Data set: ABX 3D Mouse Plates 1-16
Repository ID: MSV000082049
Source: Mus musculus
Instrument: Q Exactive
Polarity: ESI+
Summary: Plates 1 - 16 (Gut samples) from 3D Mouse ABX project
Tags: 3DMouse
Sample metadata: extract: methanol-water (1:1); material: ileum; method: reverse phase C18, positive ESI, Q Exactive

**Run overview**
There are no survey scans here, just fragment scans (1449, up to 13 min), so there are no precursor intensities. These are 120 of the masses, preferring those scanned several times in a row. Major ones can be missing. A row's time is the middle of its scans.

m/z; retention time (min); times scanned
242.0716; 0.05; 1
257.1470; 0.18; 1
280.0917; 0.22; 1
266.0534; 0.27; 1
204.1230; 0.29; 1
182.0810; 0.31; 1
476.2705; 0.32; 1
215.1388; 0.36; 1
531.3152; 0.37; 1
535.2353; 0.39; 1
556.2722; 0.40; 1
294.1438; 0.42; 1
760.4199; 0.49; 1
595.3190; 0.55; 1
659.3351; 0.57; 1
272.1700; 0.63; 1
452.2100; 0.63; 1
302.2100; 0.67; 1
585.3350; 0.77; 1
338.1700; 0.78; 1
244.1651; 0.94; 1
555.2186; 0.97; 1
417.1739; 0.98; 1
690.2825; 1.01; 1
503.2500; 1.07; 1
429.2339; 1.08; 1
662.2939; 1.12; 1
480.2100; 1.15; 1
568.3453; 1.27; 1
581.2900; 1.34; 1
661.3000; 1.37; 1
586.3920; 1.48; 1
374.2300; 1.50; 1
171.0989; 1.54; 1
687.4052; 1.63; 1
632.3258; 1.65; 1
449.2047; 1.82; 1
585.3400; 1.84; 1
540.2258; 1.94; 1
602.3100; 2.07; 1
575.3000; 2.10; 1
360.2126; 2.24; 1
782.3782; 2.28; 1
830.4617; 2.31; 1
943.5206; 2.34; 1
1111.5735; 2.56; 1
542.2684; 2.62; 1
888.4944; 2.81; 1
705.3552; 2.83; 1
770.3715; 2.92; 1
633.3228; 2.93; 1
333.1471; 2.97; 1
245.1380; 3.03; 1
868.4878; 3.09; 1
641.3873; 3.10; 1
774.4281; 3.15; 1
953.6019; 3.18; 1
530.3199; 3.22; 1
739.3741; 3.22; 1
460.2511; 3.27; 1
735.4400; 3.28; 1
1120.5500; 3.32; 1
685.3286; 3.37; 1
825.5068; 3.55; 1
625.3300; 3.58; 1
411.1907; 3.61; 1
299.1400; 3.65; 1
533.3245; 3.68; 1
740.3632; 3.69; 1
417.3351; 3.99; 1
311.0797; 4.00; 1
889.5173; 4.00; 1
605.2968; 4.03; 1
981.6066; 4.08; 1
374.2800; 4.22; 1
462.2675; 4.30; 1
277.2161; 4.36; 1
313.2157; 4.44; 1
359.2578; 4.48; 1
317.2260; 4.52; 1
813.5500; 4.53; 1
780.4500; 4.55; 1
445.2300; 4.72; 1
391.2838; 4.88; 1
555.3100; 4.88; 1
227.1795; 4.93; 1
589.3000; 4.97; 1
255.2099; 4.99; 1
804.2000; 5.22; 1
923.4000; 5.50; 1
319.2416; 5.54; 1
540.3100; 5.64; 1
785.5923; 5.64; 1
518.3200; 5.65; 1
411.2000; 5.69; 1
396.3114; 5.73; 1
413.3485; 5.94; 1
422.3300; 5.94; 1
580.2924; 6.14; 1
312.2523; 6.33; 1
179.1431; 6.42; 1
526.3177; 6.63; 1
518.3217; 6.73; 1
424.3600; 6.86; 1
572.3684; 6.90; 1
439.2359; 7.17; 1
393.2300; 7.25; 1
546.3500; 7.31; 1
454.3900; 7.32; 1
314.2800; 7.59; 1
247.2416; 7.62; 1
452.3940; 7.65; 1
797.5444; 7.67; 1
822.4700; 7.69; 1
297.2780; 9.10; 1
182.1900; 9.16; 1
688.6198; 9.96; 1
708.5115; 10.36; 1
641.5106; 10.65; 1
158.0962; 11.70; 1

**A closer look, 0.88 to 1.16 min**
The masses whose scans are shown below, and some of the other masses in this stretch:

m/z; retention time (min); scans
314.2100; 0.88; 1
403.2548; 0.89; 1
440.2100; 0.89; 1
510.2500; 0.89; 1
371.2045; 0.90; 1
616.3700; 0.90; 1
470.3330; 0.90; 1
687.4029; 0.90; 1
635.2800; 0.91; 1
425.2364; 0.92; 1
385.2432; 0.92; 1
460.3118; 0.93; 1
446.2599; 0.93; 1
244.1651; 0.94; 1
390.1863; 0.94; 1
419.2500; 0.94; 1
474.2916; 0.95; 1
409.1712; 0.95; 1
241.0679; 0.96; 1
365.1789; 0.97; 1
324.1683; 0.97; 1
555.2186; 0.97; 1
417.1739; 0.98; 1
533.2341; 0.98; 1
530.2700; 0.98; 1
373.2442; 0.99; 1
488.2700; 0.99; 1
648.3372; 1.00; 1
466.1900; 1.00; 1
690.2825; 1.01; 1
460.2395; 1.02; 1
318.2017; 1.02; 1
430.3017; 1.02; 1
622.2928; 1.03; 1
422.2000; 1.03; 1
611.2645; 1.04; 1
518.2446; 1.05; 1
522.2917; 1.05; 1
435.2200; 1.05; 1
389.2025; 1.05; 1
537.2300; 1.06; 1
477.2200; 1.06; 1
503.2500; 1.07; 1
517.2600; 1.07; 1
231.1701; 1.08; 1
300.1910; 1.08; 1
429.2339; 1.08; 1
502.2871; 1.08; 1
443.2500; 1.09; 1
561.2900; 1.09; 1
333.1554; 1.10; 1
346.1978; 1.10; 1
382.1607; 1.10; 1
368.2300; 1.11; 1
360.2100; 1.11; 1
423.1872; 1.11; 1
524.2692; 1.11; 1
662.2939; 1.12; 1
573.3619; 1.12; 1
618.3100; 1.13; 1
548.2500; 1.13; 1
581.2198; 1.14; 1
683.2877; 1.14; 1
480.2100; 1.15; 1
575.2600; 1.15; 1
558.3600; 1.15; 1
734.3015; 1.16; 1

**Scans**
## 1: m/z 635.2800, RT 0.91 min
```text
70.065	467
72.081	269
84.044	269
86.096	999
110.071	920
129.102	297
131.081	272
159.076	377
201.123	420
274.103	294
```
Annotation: Low-mass fragments fit 159.076 C6H11N2O3+, 131.081 C5H11N2O2+, 110.071 C5H8N3+, 86.096 C5H12N+, 84.044 C4H6NO+, 72.081 C4H10N+, 70.065 C4H8N+. Often a marker: 110.071 (histidine immonium), 86.096 (leucine or isoleucine immonium), 84.044 (glutamate or glutamine fragment); isomers are possible. No confident formula. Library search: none.

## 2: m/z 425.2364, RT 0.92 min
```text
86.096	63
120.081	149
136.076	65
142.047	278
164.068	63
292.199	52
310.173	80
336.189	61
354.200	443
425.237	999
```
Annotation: Tentative composition C18H34N4NaO6+. Confidence 0.69.
Fragment ions: m/z 425.237 C18H34N4NaO6+ (precursor); m/z 354.200 C15H29N3NaO5+; m/z 336.189 C15H27N3NaO4+; m/z 310.173 C13H25N3NaO4+; m/z 292.199 C14H27N3NaO2+; m/z 164.068 C7H11NNaO2+; m/z 142.047 C4H9NNaO3+; m/z 136.076 C8H10NO+; m/z 120.081 C8H10N+; m/z 86.096 C5H12N+

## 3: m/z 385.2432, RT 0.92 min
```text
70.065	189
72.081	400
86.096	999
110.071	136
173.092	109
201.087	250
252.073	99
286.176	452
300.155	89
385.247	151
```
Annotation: Tentative composition C18H33N4O5+. Another ion of the same compound would help confirm this. Confidence 0.86.
Fragment ions: m/z 385.247 C18H33N4O5+ (precursor); m/z 300.155 C13H22N3O5+; m/z 286.176 C13H24N3O4+; m/z 201.087 C8H13N2O4+; m/z 173.092 C7H13N2O3+; m/z 110.071 C5H8N3+; m/z 86.096 C5H12N+; m/z 72.081 C4H10N+; m/z 70.065 C4H8N+

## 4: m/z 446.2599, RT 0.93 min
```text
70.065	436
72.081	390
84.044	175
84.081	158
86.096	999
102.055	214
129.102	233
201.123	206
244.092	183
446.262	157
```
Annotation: Likely formula C19H35N5O7 ([M+H]+, ion C19H36N5O7+). This scan alone may not settle the call. Confidence 0.91.
Structure candidates for C19H35N5O7 [M+H]+, most likely first: CC(C)CC(NC(=O)C(CO)NC(=O)C(CCC(N)=O)NC(=O)C(N)C(C)C)C(=O)O (in silico) (0.09); CCC(C)C(NC(=O)C(CO)NC(=O)C(CCC(N)=O)NC(=O)C(N)C(C)C)C(=O)O (in silico) (0.05); none of these (0.86)
Fragment ions: m/z 446.262 C19H36N5O7+ (precursor); m/z 244.092 C9H14N3O5+; m/z 201.123 C9H17N2O3+; m/z 102.055 C4H8NO2+; m/z 86.096 C5H12N+; m/z 84.081 C5H10N+; m/z 84.044 C4H6NO+; m/z 72.081 C4H10N+; m/z 70.065 C4H8N+

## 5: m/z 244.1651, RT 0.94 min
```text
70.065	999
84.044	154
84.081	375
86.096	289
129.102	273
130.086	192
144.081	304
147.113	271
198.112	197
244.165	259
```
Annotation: Level 3: related to the [M+H]+ ion of isoleucyl-lysine, CCC(C)C(N)C(=O)NC(CCCCN)C(=O)O, with -CH4 (-16.0313 Da). So [M+H]+ of C11H21N3O3. The formula is firmer than the structure.
Fragment ions: m/z 244.165 C11H22N3O3+ (precursor); m/z 198.112 C10H16NO3+; m/z 147.113 C6H15N2O2+; m/z 144.081 C10H10N+; m/z 130.086 C6H12NO2+; m/z 86.096 C5H12N+; m/z 84.081 C5H10N+; m/z 84.044 C4H6NO+; m/z 70.065 C4H8N+

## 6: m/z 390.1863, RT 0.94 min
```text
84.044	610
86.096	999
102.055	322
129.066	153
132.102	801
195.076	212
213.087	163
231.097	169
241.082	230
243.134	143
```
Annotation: Tentatively Glu-Glu-Ile, CCC(C)C(NC(=O)C(CCC(=O)O)NC(=O)C(N)CCC(=O)O)C(=O)O or a related isomer (C16H27N3O8, [M+H]+). Confidence 0.51.
Structure candidates for C16H27N3O8 [M+H]+, most likely first: Glu-Glu-Ile, CCC(C)C(NC(=O)C(CCC(=O)O)NC(=O)C(N)CCC(=O)O)C(=O)O (0.12); Glu-Glu-Leu, CC(C)CC(NC(=O)C(CCC(=O)O)NC(=O)C(N)CCC(=O)O)C(=O)O (0.08); none of these (0.80)
Fragment ions: m/z 243.134 C11H19N2O4+; m/z 241.082 C10H13N2O5+; m/z 231.097 C9H15N2O5+; m/z 213.087 C9H13N2O4+; m/z 195.076 C9H11N2O3+; m/z 132.102 C6H14NO2+; m/z 129.066 C5H9N2O2+; m/z 102.055 C4H8NO2+; m/z 86.096 C5H12N+; m/z 84.044 C4H6NO+

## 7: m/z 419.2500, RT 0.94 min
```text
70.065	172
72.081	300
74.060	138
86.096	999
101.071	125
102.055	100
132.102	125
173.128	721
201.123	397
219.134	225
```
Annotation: Tentative composition C18H35N4O7+. Confidence 0.69.
Fragment ions: m/z 219.134 C9H19N2O4+; m/z 201.123 C9H17N2O3+; m/z 173.128 C8H17N2O2+; m/z 132.102 C6H14NO2+; m/z 102.055 C4H8NO2+; m/z 101.071 C4H9N2O+; m/z 86.096 C5H12N+; m/z 74.060 C3H8NO+; m/z 72.081 C4H10N+; m/z 70.065 C4H8N+

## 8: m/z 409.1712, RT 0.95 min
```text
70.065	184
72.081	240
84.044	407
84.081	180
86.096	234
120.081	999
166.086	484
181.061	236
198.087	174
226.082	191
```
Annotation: Tentatively Gln-Asp-Phe, NC(=O)CCC(N)C(=O)NC(CC(=O)O)C(=O)NC(Cc1ccccc1)C(=O)O or a related isomer (C18H24N4O7, [M+H]+). Confidence 0.67.
Fragment ions: m/z 226.082 C9H12N3O4+; m/z 198.087 C8H12N3O3+; m/z 181.061 C8H9N2O3+; m/z 166.086 C9H12NO2+; m/z 120.081 C8H10N+; m/z 86.096 C5H12N+; m/z 84.081 C5H10N+; m/z 84.044 C4H6NO+; m/z 72.081 C4H10N+; m/z 70.065 C4H8N+

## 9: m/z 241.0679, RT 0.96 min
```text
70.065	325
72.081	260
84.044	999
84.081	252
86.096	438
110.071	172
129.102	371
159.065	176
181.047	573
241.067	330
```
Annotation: Precursor loses C2H4O2 to 181.047. Low-mass fragments fit 110.071 C5H8N3+, 84.044 C4H6NO+, 70.065 C4H8N+. Often a marker: 110.071 (histidine immonium), 84.044 (glutamate or glutamine fragment), 70.065 (proline immonium); isomers are possible. No confident formula. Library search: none.

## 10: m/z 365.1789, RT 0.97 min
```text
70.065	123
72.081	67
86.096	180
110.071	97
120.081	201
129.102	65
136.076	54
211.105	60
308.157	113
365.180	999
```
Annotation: Tentative composition C15H26N4NaO5+. This spectrum alone may not be enough to confirm it. Confidence 0.57.
Fragment ions: m/z 365.180 C15H26N4NaO5+ (precursor); m/z 308.157 C13H23N3NaO4+; m/z 211.105 C8H16N2NaO3+; m/z 136.076 C8H10NO+; m/z 120.081 C8H10N+; m/z 110.071 C5H8N3+; m/z 86.096 C5H12N+; m/z 72.081 C4H10N+; m/z 70.065 C4H8N+

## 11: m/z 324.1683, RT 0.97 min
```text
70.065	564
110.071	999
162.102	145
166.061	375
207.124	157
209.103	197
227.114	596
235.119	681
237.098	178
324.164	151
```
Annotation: Likely formula C14H21N5O4 ([M+H]+, ion C14H22N5O4+). Confidence 0.72.
Structure candidates for C14H21N5O4 [M+H]+, most likely first: CC(NC(=O)C(Cc1cnc[nH]1)NC(=O)C1CCCN1)C(=O)O (0.06); CC(NC(=O)C1CCCN1C(=O)C(N)Cc1cnc[nH]1)C(=O)O (0.05); none of these (0.89)
Fragment ions: m/z 324.164 C14H22N5O4+ (precursor); m/z 237.098 C10H13N4O3+; m/z 235.119 C11H15N4O2+; m/z 227.114 C9H15N4O3+; m/z 209.103 C9H13N4O2+; m/z 207.124 C10H15N4O+; m/z 166.061 C7H8N3O2+; m/z 162.102 C9H12N3+; m/z 110.071 C5H8N3+; m/z 70.065 C4H8N+

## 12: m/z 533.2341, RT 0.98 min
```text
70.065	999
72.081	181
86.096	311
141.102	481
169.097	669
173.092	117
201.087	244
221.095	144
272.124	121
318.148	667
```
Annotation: Tentative composition C24H33N6O8+. Another ion of the same compound would help confirm this. Confidence 0.50.
Fragment ions: m/z 318.148 C21H20NO2+; m/z 272.124 C11H18N3O5+; m/z 221.095 C16H13O+; m/z 201.087 C8H13N2O4+; m/z 173.092 C7H13N2O3+; m/z 169.097 C8H13N2O2+; m/z 141.102 C7H13N2O+; m/z 86.096 C5H12N+; m/z 72.081 C4H10N+; m/z 70.065 C4H8N+

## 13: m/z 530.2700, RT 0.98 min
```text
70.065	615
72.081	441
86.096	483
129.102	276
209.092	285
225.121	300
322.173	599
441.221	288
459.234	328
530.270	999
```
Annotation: Likely formula C23H37N7O6 ([M+Na]+, ion C23H37N7NaO6+). Confidence 0.79.
Structure candidates for C23H37N7O6 [M+Na]+, most likely first: CC(C)CC(NC(=O)C(C)N)C(=O)N1CCCC1C(=O)NC(Cc1c[nH]cn1)C(=O)NC(C)C(=O)O (0.07); CCC(C)C(N)C(=O)NC(C)C(=O)N1CCCC1C(=O)NC(Cc1cnc[nH]1)C(=O)NC(C)C(=O)O (in silico) (0.04); CCC(C)C(NC(=O)C1CCCN1C(=O)C(C)NC(=O)C(N)Cc1cnc[nH]1)C(=O)NC(C)C(=O)O (in silico) (0.03); none of these (0.86)
Fragment ions: m/z 530.270 C23H37N7NaO6+ (precursor); m/z 441.221 C20H30N6NaO4+; m/z 225.121 C9H18N2NaO3+; m/z 209.092 C10H13N2O3+; m/z 86.096 C5H12N+; m/z 72.081 C4H10N+; m/z 70.065 C4H8N+

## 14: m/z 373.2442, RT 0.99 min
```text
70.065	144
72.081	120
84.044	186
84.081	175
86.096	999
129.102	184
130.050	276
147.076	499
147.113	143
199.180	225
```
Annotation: Tentatively Ile-Ile-Gln, CCC(C)C(N)C(=O)NC(C(=O)NC(CCC(N)=O)C(=O)O)C(C)CC or a related isomer (C17H32N4O5, [M+H]+). Confidence 0.52.
Structure candidates for C17H32N4O5 [M+H]+, most likely first: Ile-Ile-Gln, CCC(C)C(N)C(=O)NC(C(=O)NC(CCC(N)=O)C(=O)O)C(C)CC (0.16); Ile-Leu-Gln, CCC(C)C(N)C(=O)NC(CC(C)C)C(=O)NC(CCC(N)=O)C(=O)O (0.05); Leu-Ile-Gln, CCC(C)C(NC(=O)C(N)CC(C)C)C(=O)NC(CCC(N)=O)C(=O)O (0.04); Leu-Leu-Gln, CC(C)CC(N)C(=O)NC(CC(C)C)C(=O)NC(CCC(N)=O)C(=O)O (0.04); none of these (0.71)
Fragment ions: m/z 199.180 C11H23N2O+; m/z 147.113 C6H15N2O2+; m/z 147.076 C5H11N2O3+; m/z 130.050 C5H8NO3+; m/z 86.096 C5H12N+; m/z 84.081 C5H10N+; m/z 84.044 C4H6NO+; m/z 72.081 C4H10N+; m/z 70.065 C4H8N+

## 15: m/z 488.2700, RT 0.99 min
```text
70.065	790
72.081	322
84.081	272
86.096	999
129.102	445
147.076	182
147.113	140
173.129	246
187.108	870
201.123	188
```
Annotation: Tentative composition C21H38N5O8+. Confidence 0.68.
Fragment ions: m/z 201.123 C9H17N2O3+; m/z 187.108 C8H15N2O3+; m/z 173.129 C8H17N2O2+; m/z 147.113 C6H15N2O2+; m/z 147.076 C5H11N2O3+; m/z 86.096 C5H12N+; m/z 84.081 C5H10N+; m/z 72.081 C4H10N+; m/z 70.065 C4H8N+

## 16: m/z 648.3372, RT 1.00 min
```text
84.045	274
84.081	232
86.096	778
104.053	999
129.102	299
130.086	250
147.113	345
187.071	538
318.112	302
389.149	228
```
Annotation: Tentative composition C27H50N7O9S+. Confidence 0.65.
Fragment ions: m/z 389.149 C15H25N4O6S+; m/z 187.071 C7H11N2O4+; m/z 147.113 C6H15N2O2+; m/z 130.086 C6H12NO2+; m/z 104.053 C4H10NS+; m/z 86.096 C5H12N+; m/z 84.081 C5H10N+; m/z 84.045 C4H6NO+

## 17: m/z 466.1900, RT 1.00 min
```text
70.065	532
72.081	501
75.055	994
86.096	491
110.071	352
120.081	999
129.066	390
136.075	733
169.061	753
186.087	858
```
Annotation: Tentative composition C20H28N5O8+. This scan alone may not settle the call. Confidence 0.65.
Structure candidates for C20H27N5O8 [M+H]+, most likely first: CC(NC(=O)C(Cc1ccccc1)NC(=O)CN)C(=O)NCC(=O)NC(CC(=O)O)C(=O)O (0.38); none of these (0.62)
Fragment ions: m/z 186.087 C7H12N3O3+; m/z 169.061 C7H9N2O3+; m/z 136.075 C8H10NO+; m/z 129.066 C5H9N2O2+; m/z 120.081 C8H10N+; m/z 110.071 C5H8N3+; m/z 86.096 C5H12N+; m/z 75.055 C2H7N2O+; m/z 72.081 C4H10N+; m/z 70.065 C4H8N+

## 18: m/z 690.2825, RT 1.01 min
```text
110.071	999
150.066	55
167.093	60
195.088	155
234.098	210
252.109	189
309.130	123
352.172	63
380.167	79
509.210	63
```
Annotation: Tentative composition C29H40N9O11+. Confidence 0.54.
Fragment ions: m/z 252.109 C10H14N5O3+; m/z 234.098 C10H12N5O2+; m/z 195.088 C8H11N4O2+; m/z 167.093 C7H11N4O+; m/z 150.066 C7H8N3O+; m/z 110.071 C5H8N3+

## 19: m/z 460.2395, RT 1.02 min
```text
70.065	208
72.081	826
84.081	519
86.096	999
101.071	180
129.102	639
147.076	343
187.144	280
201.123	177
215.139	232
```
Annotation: Likely formula C19H33N5O8 ([M+H]+, ion C19H34N5O8+). Confidence 0.83.
Fragment ions: m/z 215.139 C10H19N2O3+; m/z 201.123 C9H17N2O3+; m/z 187.144 C9H19N2O2+; m/z 147.076 C5H11N2O3+; m/z 101.071 C4H9N2O+; m/z 86.096 C5H12N+; m/z 84.081 C5H10N+; m/z 72.081 C4H10N+; m/z 70.065 C4H8N+

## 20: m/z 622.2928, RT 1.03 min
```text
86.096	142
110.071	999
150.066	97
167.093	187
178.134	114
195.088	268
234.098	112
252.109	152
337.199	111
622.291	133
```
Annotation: Low-mass fragments fit 110.071 C5H8N3+, 86.096 C5H12N+. Often a marker: 110.071 (histidine immonium); isomers are possible. No confident formula. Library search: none.

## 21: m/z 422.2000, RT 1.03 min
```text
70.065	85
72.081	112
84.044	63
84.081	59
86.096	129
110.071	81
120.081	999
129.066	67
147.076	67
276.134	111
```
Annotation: Low-mass fragments fit 147.076 C5H11N2O3+, 129.066 C5H9N2O2+, 120.081 C8H10N+, 110.071 C5H8N3+, 86.096 C5H12N+, 84.081 C5H10N+, 84.044 C4H6NO+, 72.081 C4H10N+, 70.065 C4H8N+. Often a marker: 120.081 (phenylalanine immonium); isomers are possible. No confident formula. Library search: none.

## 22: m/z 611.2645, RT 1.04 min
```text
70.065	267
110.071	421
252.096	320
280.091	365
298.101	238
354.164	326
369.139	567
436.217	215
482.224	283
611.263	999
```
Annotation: Likely formula C24H40N6O11 ([M+Na]+, ion C24H40N6NaO11+). Confidence 0.97.
Fragment ions: m/z 611.263 C24H40N6NaO11+ (precursor); m/z 298.101 C10H17N3NaO6+; m/z 280.091 C10H15N3NaO5+; m/z 252.096 C9H15N3NaO4+; m/z 110.071 C5H8N3+; m/z 70.065 C4H8N+

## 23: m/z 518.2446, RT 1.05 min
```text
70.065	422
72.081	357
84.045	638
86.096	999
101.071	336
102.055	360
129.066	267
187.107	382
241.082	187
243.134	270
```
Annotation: Likely formula C21H35N5O10 ([M+H]+, ion C21H36N5O10+). Confidence 0.73.
Fragment ions: m/z 243.134 C11H19N2O4+; m/z 241.082 C10H13N2O5+; m/z 187.107 C8H15N2O3+; m/z 129.066 C5H9N2O2+; m/z 102.055 C4H8NO2+; m/z 101.071 C4H9N2O+; m/z 86.096 C5H12N+; m/z 84.045 C4H6NO+; m/z 72.081 C4H10N+; m/z 70.065 C4H8N+

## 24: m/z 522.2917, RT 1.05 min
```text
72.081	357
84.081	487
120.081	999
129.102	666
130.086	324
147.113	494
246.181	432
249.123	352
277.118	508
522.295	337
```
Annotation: Likely formula C25H39N5O7 ([M+H]+, ion C25H40N5O7+). Confidence 0.83.
Fragment ions: m/z 522.295 C25H40N5O7+ (precursor); m/z 277.118 C14H17N2O4+; m/z 249.123 C13H17N2O3+; m/z 246.181 C11H24N3O3+; m/z 147.113 C6H15N2O2+; m/z 130.086 C6H12NO2+; m/z 120.081 C8H10N+; m/z 84.081 C5H10N+; m/z 72.081 C4H10N+

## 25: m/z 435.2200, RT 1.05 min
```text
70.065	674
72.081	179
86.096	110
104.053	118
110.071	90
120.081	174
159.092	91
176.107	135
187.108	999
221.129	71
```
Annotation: Tentative composition C19H32N4NaO6+. Another ion of the same compound would help confirm this. Confidence 0.58.
Fragment ions: m/z 221.129 C12H17N2O2+; m/z 187.108 C8H15N2O3+; m/z 176.107 C11H14NO+; m/z 159.092 C10H11N2+; m/z 120.081 C8H10N+; m/z 110.071 C5H8N3+; m/z 86.096 C5H12N+; m/z 72.081 C4H10N+; m/z 70.065 C4H8N+

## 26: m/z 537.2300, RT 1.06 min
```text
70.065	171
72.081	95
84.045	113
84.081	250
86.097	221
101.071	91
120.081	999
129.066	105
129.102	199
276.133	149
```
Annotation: Likely formula C23H32N6O9 ([M+H]+, ion C23H33N6O9+). Confidence 0.95.
Fragment ions: m/z 276.133 C14H18N3O3+; m/z 129.066 C5H9N2O2+; m/z 120.081 C8H10N+; m/z 101.071 C4H9N2O+; m/z 86.097 C5H12N+; m/z 84.081 C5H10N+; m/z 84.045 C4H6NO+; m/z 72.081 C4H10N+; m/z 70.065 C4H8N+

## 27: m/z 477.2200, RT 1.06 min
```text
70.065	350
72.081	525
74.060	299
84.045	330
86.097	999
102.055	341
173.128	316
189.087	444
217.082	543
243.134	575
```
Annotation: Tentatively CCC(C)C(N)C(=O)NC(Cc1c[nH]c2ccccc12)C(=O)NC(Cc1cnc[nH]1)C(=O)O or a related isomer (C23H30N6O4, [M+Na]+). Another ion of the same compound would help confirm this. Confidence 0.50.
Fragment ions: m/z 217.082 C9H12N3NaO2+•; m/z 173.128 C8H17N2O2+; m/z 102.055 C4H8NO2+; m/z 86.097 C5H12N+; m/z 84.045 C4H6NO+; m/z 74.060 C3H8NO+; m/z 72.081 C4H10N+; m/z 70.065 C4H8N+

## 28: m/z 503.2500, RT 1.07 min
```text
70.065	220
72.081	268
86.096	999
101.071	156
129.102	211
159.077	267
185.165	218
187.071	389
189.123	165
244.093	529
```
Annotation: Low-mass fragments fit 159.077 C6H11N2O3+, 101.071 C4H9N2O+, 86.096 C5H12N+, 72.081 C4H10N+, 70.065 C4H8N+. Often a marker: 86.096 (leucine or isoleucine immonium), 70.065 (proline immonium); isomers are possible. Ranked ion formulas (unconfirmed): C25H35N4O7+, score 0.09. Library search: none.

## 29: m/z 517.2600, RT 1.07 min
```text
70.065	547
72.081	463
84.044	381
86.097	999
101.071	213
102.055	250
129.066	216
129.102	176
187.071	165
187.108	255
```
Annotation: Low-mass fragments fit 129.066 C5H9N2O2+, 102.055 C4H8NO2+, 101.071 C4H9N2O+, 86.097 C5H12N+, 84.044 C4H6NO+, 72.081 C4H10N+, 70.065 C4H8N+. Often a marker: 86.097 (leucine or isoleucine immonium), 84.044 (glutamate or glutamine fragment), 70.065 (proline immonium); isomers are possible. No confident formula. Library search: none.

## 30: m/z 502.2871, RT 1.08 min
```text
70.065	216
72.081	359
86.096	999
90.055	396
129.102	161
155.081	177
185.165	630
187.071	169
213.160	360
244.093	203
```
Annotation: Tentative composition C22H40N5O8+. Another ion of the same compound would help confirm this. Confidence 0.63.
Fragment ions: m/z 244.093 C9H14N3O5+; m/z 213.160 C11H21N2O2+; m/z 187.071 C7H11N2O4+; m/z 185.165 C10H21N2O+; m/z 155.081 C7H11N2O2+; m/z 90.055 C3H8NO2+; m/z 86.096 C5H12N+; m/z 72.081 C4H10N+; m/z 70.065 C4H8N+

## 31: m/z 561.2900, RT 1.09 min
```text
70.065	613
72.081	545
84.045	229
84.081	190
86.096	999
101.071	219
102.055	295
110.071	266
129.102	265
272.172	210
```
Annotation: Low-mass fragments fit 110.071 C5H8N3+, 102.055 C4H8NO2+, 101.071 C4H9N2O+, 86.096 C5H12N+, 84.081 C5H10N+, 84.045 C4H6NO+, 72.081 C4H10N+, 70.065 C4H8N+. Often a marker: 110.071 (histidine immonium), 86.096 (leucine or isoleucine immonium), 84.081 (lysine or pipecolate immonium); isomers are possible. No confident formula. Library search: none.

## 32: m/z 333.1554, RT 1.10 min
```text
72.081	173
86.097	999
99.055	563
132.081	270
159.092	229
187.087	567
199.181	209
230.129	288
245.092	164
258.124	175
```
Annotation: Likely CC(N)C(=O)NC(Cc1c[nH]c2ccccc12)C(=O)NCC(=O)O or a close isomer (C16H20N4O4, [M+H]+). Confidence 0.74.
Fragment ions: m/z 258.124 C14H16N3O2+; m/z 245.092 C13H13N2O3+; m/z 230.129 C13H16N3O+; m/z 187.087 C11H11N2O+; m/z 159.092 C10H11N2+; m/z 132.081 C9H10N+; m/z 99.055 C4H7N2O+; m/z 86.097 C5H12N+; m/z 72.081 C4H10N+

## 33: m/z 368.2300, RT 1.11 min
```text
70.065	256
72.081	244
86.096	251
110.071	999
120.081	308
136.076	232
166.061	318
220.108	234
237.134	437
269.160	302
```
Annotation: Likely formula C17H29N5O4 ([M+H]+, ion C17H30N5O4+). Confidence 0.95.
Structure candidates for C17H29N5O4 [M+H]+, most likely first: CCC(C)C(NC(=O)C(Cc1cnc[nH]1)NC(=O)C(N)C(C)C)C(=O)O (0.14); CC(C)CC(NC(=O)C(Cc1cnc[nH]1)NC(=O)C(N)C(C)C)C(=O)O (0.07); none of these (0.79)
Fragment ions: m/z 269.160 C12H21N4O3+; m/z 237.134 C11H17N4O2+; m/z 220.108 C11H14N3O2+; m/z 166.061 C7H8N3O2+; m/z 136.076 C8H10NO+; m/z 120.081 C8H10N+; m/z 110.071 C5H8N3+; m/z 86.096 C5H12N+; m/z 72.081 C4H10N+; m/z 70.065 C4H8N+

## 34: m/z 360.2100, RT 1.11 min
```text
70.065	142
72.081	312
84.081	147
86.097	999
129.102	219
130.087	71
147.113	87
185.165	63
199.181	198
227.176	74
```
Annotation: Low-mass fragments fit 147.113 C6H15N2O2+, 130.087 C6H12NO2+, 86.097 C5H12N+, 84.081 C5H10N+, 72.081 C4H10N+, 70.065 C4H8N+. Often a marker: 86.097 (leucine or isoleucine immonium); isomers are possible. No confident formula. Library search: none.

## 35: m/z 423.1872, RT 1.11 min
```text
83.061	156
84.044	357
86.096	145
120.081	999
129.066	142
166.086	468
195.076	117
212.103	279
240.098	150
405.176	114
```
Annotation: Likely formula C19H26N4O7 ([M+H]+, ion C19H27N4O7+). Confidence 0.99.
Structure candidates for C19H26N4O7 [M+H]+, most likely first: Gln-Glu-Phe, NC(=O)CCC(N)C(=O)NC(CCC(=O)O)C(=O)NC(Cc1ccccc1)C(=O)O (0.27); Glu-Gln-Phe, NC(=O)CCC(NC(=O)C(N)CCC(=O)O)C(=O)NC(Cc1ccccc1)C(=O)O (0.10); none of these (0.63)
Fragment ions: m/z 405.176 C19H25N4O6+; m/z 240.098 C10H14N3O4+; m/z 212.103 C9H14N3O3+; m/z 195.076 C9H11N2O3+; m/z 166.086 C9H12NO2+; m/z 129.066 C5H9N2O2+; m/z 120.081 C8H10N+; m/z 86.096 C5H12N+; m/z 84.044 C4H6NO+; m/z 83.061 C4H7N2+

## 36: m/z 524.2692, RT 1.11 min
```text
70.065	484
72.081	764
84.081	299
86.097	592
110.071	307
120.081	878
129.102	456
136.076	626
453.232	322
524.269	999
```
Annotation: Low-mass fragments fit 136.076 C8H10NO+, 120.081 C8H10N+, 110.071 C5H8N3+, 86.097 C5H12N+, 84.081 C5H10N+, 72.081 C4H10N+, 70.065 C4H8N+. Often a marker: 136.076 (tyrosine immonium), 120.081 (phenylalanine immonium), 110.071 (histidine immonium); isomers are possible. No confident formula. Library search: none.

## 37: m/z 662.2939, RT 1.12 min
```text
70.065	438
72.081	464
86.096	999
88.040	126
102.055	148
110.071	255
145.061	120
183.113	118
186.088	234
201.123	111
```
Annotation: Low-mass fragments fit 145.061 C5H9N2O3+, 110.071 C5H8N3+, 102.055 C4H8NO2+, 88.040 C3H6NO2+, 86.096 C5H12N+, 72.081 C4H10N+, 70.065 C4H8N+. Often a marker: 110.071 (histidine immonium), 86.096 (leucine or isoleucine immonium), 70.065 (proline immonium); isomers are possible. No confident formula. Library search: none.

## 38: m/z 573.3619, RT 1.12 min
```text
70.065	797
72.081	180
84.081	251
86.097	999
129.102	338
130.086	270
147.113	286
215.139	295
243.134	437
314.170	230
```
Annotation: Low-mass fragments fit 147.113 C6H15N2O2+, 130.086 C6H12NO2+, 86.097 C5H12N+, 84.081 C5H10N+, 72.081 C4H10N+, 70.065 C4H8N+. Often a marker: 86.097 (leucine or isoleucine immonium), 84.081 (lysine or pipecolate immonium), 70.065 (proline immonium); isomers are possible. No confident formula. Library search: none.

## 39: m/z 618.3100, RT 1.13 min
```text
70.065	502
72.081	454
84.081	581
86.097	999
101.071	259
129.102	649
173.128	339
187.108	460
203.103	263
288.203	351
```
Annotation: Low-mass fragments fit 173.128 C8H17N2O2+, 101.071 C4H9N2O+, 86.097 C5H12N+, 84.081 C5H10N+, 72.081 C4H10N+, 70.065 C4H8N+. Often a marker: 86.097 (leucine or isoleucine immonium), 84.081 (lysine or pipecolate immonium), 70.065 (proline immonium); isomers are possible. No confident formula. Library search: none.

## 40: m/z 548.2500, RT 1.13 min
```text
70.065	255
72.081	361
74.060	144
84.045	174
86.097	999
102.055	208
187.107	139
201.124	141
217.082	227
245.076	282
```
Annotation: Low-mass fragments fit 102.055 C4H8NO2+, 86.097 C5H12N+, 84.045 C4H6NO+, 74.060 C3H8NO+, 72.081 C4H10N+, 70.065 C4H8N+. Often a marker: 86.097 (leucine or isoleucine immonium), 84.045 (glutamate or glutamine fragment), 70.065 (proline immonium); isomers are possible. No confident formula. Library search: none.

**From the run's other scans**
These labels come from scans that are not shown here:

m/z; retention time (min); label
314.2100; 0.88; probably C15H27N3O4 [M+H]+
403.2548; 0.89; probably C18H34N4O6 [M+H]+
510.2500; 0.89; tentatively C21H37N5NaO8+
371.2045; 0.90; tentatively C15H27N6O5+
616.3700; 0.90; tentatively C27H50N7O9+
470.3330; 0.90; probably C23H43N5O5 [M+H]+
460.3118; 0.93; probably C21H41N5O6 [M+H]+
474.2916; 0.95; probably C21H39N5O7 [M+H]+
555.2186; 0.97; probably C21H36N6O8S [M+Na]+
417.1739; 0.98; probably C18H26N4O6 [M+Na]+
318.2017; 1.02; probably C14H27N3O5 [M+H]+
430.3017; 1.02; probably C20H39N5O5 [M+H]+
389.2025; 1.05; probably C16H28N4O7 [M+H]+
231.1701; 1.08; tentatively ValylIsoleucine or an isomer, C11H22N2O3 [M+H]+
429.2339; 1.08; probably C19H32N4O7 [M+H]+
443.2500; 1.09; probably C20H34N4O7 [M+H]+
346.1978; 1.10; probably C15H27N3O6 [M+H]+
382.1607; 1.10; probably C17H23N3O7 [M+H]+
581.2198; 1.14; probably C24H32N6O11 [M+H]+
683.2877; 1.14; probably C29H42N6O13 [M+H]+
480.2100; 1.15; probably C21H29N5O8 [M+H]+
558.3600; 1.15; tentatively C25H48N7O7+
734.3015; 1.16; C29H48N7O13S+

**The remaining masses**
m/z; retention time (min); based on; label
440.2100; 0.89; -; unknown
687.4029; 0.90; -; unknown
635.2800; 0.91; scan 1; unknown
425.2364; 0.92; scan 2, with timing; probably [M+Na]+ of the molecule that gives 403.2548 (C18H34N4O6)
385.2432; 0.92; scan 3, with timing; probably [M+H-H2O]+ of the molecule that gives 403.2548 (C18H34N4O6)
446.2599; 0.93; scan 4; probably C19H35N5O7 [M+H]+
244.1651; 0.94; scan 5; probably C11H21N3O3 [M+H]+
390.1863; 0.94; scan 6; tentatively Glu-Glu-Ile or an isomer, C16H27N3O8 [M+H]+
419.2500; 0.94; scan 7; tentatively C18H35N4O7+
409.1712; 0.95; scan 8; tentatively Gln-Asp-Phe or an isomer, C18H24N4O7 [M+H]+
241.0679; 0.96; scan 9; unknown
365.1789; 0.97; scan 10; tentatively C15H26N4NaO5+
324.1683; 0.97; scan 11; probably C14H21N5O4 [M+H]+
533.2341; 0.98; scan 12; tentatively C24H33N6O8+
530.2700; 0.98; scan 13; probably C23H37N7O6 [M+Na]+
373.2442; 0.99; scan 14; tentatively Ile-Ile-Gln or an isomer, C17H32N4O5 [M+H]+
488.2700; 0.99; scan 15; tentatively C21H38N5O8+
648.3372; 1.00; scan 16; tentatively C27H50N7O9S+
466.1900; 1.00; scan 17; tentatively C20H28N5O8+
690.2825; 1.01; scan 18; tentatively C29H40N9O11+
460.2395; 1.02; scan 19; probably C19H33N5O8 [M+H]+
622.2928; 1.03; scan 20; unknown
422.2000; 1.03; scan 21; unknown
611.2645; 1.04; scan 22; probably C24H40N6O11 [M+Na]+
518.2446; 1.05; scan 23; probably C21H35N5O10 [M+H]+
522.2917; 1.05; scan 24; probably C25H39N5O7 [M+H]+
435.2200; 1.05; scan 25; tentatively C19H32N4NaO6+
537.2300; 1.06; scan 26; probably C23H32N6O9 [M+H]+
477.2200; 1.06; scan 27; tentatively CCC(C)C(N)C(=O)NC(Cc1c[nH]c2ccccc12)C(=O)NC(Cc1cnc[nH]1)C(=O)O or an isomer, C23H30N6O4 [M+Na]+
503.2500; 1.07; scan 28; unknown
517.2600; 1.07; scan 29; unknown
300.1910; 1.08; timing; probably [M+H-H2O]+ of the molecule that gives 318.2017 (C14H27N3O5)
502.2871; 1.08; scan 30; tentatively C22H40N5O8+
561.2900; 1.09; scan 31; unknown
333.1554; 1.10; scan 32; likely CC(N)C(=O)NC(Cc1c[nH]c2ccccc12)C(=O)NCC(=O)O or an isomer, C16H20N4O4 [M+H]+
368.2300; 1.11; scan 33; probably C17H29N5O4 [M+H]+
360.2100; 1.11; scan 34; unknown
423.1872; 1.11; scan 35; probably C19H26N4O7 [M+H]+
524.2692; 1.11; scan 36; unknown
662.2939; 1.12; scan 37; unknown
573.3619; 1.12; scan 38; unknown
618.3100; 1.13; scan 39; unknown
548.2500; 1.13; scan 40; unknown
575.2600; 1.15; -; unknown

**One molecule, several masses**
- At 0.89 min, 3 masses probably come from one molecule, C18H34N4O6: 403.2548 [M+H]+, 425.2364 [M+Na]+ and 385.2432 [M+H-H2O]+.
- At 1.02 min, 2 masses probably come from one molecule, C14H27N3O5: 318.2017 [M+H]+ and 300.1910 [M+H-H2O]+.